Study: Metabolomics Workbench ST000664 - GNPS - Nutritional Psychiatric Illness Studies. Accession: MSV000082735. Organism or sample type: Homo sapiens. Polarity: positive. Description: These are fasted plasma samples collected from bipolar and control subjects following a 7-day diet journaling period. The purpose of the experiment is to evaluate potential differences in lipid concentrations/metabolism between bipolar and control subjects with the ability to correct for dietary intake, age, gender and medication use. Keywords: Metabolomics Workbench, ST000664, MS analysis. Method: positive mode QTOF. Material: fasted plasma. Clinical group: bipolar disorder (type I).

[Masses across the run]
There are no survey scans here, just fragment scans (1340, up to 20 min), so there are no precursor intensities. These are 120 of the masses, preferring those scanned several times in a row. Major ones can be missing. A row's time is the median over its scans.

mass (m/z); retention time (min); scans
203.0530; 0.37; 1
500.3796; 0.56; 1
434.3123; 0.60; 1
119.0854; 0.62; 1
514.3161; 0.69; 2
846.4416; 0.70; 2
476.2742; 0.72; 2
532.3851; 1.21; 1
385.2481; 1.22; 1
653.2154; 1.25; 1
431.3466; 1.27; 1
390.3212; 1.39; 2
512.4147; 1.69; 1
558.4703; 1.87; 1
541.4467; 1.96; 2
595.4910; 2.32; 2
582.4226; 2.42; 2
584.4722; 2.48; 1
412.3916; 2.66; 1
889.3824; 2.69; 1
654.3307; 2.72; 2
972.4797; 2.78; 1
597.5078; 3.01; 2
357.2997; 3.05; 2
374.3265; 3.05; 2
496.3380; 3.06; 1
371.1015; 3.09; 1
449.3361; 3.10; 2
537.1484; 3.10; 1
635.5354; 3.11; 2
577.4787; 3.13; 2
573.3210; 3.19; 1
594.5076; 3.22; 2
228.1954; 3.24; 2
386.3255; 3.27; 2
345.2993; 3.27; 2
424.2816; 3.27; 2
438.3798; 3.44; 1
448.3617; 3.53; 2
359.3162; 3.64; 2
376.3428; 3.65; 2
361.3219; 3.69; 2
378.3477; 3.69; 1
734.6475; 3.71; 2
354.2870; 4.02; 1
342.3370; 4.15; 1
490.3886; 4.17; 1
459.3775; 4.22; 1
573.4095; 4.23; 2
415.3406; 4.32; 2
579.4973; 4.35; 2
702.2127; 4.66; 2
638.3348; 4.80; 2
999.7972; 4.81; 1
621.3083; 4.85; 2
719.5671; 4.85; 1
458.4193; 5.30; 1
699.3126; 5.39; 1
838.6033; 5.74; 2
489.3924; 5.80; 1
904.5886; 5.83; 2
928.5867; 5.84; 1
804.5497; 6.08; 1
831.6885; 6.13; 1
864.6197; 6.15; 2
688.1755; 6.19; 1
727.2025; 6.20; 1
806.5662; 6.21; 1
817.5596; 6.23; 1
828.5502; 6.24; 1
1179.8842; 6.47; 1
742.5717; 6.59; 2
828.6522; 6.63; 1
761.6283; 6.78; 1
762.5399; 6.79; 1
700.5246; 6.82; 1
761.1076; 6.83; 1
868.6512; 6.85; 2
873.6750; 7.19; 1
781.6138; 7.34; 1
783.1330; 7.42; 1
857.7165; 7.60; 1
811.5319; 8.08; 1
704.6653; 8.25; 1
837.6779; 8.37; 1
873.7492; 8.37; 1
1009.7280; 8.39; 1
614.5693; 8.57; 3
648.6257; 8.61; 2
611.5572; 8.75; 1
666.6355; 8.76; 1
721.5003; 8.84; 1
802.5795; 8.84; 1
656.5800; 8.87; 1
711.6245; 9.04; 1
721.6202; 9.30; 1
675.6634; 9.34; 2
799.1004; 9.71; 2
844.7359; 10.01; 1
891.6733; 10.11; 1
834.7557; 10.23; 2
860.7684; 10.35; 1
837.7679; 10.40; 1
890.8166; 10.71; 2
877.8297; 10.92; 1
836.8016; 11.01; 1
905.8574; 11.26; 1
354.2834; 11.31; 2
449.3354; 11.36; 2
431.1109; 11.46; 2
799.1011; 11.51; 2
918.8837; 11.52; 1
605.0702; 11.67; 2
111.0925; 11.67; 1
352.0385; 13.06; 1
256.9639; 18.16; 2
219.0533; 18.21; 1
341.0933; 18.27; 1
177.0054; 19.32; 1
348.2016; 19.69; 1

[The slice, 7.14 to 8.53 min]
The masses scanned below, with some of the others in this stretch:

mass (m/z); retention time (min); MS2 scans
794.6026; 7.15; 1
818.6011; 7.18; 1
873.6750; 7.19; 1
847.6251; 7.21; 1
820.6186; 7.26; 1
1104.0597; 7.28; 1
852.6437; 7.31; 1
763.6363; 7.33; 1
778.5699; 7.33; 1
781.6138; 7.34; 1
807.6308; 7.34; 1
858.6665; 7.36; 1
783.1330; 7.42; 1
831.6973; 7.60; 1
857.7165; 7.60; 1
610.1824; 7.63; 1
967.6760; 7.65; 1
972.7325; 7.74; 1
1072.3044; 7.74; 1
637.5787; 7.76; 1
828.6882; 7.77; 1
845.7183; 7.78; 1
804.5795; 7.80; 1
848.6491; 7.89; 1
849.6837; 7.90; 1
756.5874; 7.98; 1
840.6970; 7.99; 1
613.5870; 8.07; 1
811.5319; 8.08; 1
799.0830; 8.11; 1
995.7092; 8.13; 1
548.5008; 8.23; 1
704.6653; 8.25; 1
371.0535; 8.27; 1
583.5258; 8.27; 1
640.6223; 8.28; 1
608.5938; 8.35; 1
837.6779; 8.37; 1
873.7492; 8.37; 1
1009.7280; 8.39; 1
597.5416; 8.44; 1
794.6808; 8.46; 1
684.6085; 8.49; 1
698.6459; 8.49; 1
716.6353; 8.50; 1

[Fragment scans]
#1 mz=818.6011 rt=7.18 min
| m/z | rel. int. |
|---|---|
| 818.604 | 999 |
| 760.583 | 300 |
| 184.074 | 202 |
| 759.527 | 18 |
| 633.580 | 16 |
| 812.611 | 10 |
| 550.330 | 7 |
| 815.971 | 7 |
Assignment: Probably PC O-40:7, C48H84NO7P, as [M+H]+. (p = 0.83).
Peaks:
- m/z 184.074 C5H15NO4P+
- m/z 818.604 precursor

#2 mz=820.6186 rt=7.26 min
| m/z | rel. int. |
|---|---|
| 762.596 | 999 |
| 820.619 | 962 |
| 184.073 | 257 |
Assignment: Probably PC O-40:6, C48H86NO7P, as [M+H]+. (p = 0.81).
Peaks:
- m/z 184.073 C5H15NO4P+
- m/z 820.619 precursor

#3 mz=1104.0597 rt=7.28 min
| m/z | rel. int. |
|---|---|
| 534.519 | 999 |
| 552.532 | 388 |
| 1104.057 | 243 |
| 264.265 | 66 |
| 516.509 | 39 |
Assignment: Best ion formula, uncertain: C70H139N2O6+. Some main peaks are unassigned, so the spectrum may be mixed.

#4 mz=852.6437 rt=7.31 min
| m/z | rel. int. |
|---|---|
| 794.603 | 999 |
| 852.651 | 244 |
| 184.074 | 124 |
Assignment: Likely formula C49H90NO8P ([M+H]+, ion C49H91NO8P+). (p = 0.78).
Peaks:
- m/z 184.074 C5H15NO4P+
- m/z 794.603 C46H85NO7P+ loss of C3H6O
- m/z 852.651 precursor

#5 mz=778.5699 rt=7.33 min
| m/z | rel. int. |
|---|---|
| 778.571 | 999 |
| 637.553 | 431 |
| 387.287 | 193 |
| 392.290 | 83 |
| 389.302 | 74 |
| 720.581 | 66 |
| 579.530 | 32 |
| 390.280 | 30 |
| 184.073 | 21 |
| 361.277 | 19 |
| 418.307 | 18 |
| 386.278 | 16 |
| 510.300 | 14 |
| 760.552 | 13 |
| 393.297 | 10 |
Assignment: Ion formula C45H81NO7P+; adduct and structure open.

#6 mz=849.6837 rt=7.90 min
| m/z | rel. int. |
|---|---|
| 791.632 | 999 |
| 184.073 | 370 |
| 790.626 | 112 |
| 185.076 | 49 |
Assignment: Tentatively the lipid SM 43:2;O2 (C48H95N2O6P, [M+Na]+). This scan alone may not settle the call. (p = 0.66).
Peaks:
- m/z 791.632 C46H89NaO6P+ loss of C2H6N2

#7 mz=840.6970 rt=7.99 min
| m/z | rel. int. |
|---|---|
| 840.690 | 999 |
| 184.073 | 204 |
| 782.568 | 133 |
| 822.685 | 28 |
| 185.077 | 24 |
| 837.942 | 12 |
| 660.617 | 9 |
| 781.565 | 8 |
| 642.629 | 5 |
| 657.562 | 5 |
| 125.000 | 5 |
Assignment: Tentatively the lipid SM 44:3;O2 (C49H95N2O6P, [M+H]+). What was isolated is the M+1 isotope of that ion. (p = 0.59)

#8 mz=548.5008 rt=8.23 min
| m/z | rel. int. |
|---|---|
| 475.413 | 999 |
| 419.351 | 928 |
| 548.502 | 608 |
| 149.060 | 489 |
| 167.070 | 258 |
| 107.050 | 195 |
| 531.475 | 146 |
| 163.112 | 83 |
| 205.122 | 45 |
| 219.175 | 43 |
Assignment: Likely Irganox 1076, CCCCCCCCCCCCCCCCCCOC(=O)CCc1cc(C(C)(C)C)c(O)c(C(C)(C)C)c1 or a close isomer (C35H62O3, [M+NH4]+). (p = 0.77). Likely class: Fatty Acyls.
Peaks:
- m/z 107.050 C7H7O+
- m/z 149.060 C9H9O2+
- m/z 163.112 C11H15O+
- m/z 167.070 C9H11O3+
- m/z 205.122 C13H17O2+
- m/z 219.175 C15H23O+
- m/z 419.351 C27H47O3+ loss of C8H19N
- m/z 475.413 C31H55O3+ loss of C4H11N
- m/z 531.475 C35H63O3+ loss of NH3
- m/z 548.502 precursor

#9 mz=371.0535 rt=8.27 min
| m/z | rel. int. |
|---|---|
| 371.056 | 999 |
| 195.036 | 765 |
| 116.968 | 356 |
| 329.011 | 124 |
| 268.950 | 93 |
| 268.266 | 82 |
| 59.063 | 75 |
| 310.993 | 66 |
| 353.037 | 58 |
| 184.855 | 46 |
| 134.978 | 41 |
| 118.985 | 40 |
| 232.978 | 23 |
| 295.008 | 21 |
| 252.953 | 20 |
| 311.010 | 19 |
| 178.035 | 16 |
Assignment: Reads as metal adduct ion. (p = 0.78)

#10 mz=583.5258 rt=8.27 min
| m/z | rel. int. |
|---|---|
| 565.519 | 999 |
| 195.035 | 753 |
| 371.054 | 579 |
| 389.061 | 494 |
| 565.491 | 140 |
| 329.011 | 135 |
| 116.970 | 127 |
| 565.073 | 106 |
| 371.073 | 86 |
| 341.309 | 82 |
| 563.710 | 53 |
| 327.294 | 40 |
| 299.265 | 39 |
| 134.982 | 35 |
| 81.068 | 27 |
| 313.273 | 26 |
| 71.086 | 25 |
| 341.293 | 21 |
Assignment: Best ion formula, uncertain: C36H71O5+.

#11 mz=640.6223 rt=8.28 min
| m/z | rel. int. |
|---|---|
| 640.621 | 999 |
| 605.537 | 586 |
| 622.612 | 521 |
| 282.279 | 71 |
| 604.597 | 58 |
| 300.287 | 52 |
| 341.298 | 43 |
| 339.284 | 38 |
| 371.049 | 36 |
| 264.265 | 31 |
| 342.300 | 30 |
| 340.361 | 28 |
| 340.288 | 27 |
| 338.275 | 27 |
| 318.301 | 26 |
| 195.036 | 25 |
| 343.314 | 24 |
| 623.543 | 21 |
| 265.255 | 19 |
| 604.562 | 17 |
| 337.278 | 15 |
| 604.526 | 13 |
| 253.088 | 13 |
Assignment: Ion formula C40H82NO4+; adduct and structure open. (p = 0.99). Likely class: Sphingolipids.
Peaks:
- m/z 282.279 C18H36NO+
- m/z 318.301 C18H40NO3+
- m/z 340.288 C20H38NO3+
- m/z 340.361 C22H46NO+
- m/z 342.300 C20H40NO3+
- m/z 622.612 C40H80NO3+ loss of H2O
- m/z 640.621 precursor

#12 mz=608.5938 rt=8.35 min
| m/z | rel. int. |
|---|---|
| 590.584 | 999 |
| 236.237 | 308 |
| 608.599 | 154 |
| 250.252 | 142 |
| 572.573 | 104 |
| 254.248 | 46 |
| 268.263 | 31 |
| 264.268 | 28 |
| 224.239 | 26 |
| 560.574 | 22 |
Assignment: Tentatively the lipid Cer 39:1;O2 (C39H77NO3, [M+H]+). (p = 0.62).
Peaks:
- m/z 236.237 C16H30N+
- m/z 250.252 C17H32N+
- m/z 254.248 C16H32NO+
- m/z 572.573 C39H74NO+ loss of 2 H2O
- m/z 590.584 C39H76NO2+ loss of H2O
- m/z 608.599 precursor

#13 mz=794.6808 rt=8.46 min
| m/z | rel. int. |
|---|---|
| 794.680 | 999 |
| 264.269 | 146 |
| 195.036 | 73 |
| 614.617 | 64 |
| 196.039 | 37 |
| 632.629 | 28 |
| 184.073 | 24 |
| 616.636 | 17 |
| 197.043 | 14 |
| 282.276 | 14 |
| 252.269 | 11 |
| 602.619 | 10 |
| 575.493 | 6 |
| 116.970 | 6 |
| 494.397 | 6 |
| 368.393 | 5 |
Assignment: Mass differences fit C6H10O5 to 632.629, C6H12O6 to 614.617.

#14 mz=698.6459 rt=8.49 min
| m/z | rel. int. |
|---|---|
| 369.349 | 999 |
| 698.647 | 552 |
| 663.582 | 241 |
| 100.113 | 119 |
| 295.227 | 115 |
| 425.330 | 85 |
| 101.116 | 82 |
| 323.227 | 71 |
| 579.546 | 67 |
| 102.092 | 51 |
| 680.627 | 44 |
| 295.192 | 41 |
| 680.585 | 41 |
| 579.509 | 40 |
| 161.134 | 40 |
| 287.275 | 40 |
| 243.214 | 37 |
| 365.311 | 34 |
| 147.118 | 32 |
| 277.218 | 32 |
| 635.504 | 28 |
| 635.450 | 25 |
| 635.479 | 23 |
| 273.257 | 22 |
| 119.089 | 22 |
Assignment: Best ion formula, uncertain: C46H84NO3+.

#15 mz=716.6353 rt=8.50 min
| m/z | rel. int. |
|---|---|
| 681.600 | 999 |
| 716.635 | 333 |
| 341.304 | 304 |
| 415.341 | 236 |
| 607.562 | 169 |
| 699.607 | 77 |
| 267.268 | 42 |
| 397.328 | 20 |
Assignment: Likely formula C42H82O7 ([M+NH4]+, ion C42H86NO7+). (p = 0.99). Likely class: Glycerolipids.
Structure candidates for C42H82O7 [M+NH4]+, most likely first:
- CCCCCCCCCCCCCCCCCC(=O)OCC(O)COCC(O)COC(=O)CCCCCCCCCCCCCCCCC (12%)
- CCCCCCCCCCCCCCCCCC(=O)OCC(COCC(O)CO)OC(=O)CCCCCCCCCCCCCCCCC (7%)
- CCCCCCCCCCCCCCCCCC(=O)OC(CO)COCC(CO)OC(=O)CCCCCCCCCCCCCCCCC (6%)
- CCCCCCCCCCCCCCCCCC(=O)OCC(O)COCC(CO)OC(=O)CCCCCCCCCCCCCCCCC (4%)
- CCCCCCCCCCCCCCCCCC(=O)OCC(COC(=O)CCCCCCCCCCCCCCCCC)OCC(O)CO (in silico) (3%)
- not listed (68%)
Peaks:
- m/z 267.268 C18H35O+
- m/z 341.304 C21H41O3+
- m/z 415.341 C24H47O5+
- m/z 607.562 C39H75O4+
- m/z 681.600 C42H81O6+ loss of H2O + NH3
- m/z 716.635 precursor

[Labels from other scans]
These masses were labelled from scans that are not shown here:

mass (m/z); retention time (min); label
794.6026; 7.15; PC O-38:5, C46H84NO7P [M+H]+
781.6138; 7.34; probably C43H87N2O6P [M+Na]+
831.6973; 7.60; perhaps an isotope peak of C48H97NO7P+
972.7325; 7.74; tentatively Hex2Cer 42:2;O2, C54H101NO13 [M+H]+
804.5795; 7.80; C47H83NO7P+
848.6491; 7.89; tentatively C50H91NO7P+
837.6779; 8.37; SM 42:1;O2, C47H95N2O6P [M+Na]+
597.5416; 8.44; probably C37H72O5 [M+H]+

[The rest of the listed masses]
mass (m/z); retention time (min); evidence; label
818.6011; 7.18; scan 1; likely PC O-40:7, C48H84NO7P [M+H]+
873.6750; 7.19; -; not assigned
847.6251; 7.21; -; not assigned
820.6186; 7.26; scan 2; likely PC O-40:6, C48H86NO7P [M+H]+
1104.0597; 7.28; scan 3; tentatively C70H139N2O6+ (the spectrum may be mixed)
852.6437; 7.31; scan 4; probably C49H90NO8P [M+H]+
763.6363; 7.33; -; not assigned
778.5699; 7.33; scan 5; probably C45H81NO7P+
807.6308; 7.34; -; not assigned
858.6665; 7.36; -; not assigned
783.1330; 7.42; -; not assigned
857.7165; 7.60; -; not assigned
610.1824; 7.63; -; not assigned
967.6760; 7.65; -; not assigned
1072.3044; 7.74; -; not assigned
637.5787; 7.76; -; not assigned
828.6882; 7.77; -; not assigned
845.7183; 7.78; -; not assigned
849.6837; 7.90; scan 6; tentatively SM 43:2;O2, C48H95N2O6P [M+Na]+
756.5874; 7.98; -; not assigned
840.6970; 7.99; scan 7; perhaps an isotope peak of C49H96N2O6P+
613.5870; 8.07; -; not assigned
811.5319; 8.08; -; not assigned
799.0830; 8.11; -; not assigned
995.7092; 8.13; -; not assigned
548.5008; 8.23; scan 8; likely Irganox 1076 or an isomer, C35H62O3 [M+NH4]+, usually a lab contaminant
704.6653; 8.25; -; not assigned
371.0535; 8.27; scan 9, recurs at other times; probably a metal adduct ion (perhaps background, or a peak's tail)
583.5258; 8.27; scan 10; tentatively C36H71O5+
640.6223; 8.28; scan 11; C40H82NO4+
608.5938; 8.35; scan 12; tentatively Cer 39:1;O2, C39H77NO3 [M+H]+
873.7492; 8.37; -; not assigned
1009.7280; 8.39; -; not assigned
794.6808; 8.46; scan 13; not assigned
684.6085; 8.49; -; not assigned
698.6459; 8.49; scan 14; tentatively C46H84NO3+
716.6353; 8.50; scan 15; probably C42H82O7 [M+NH4]+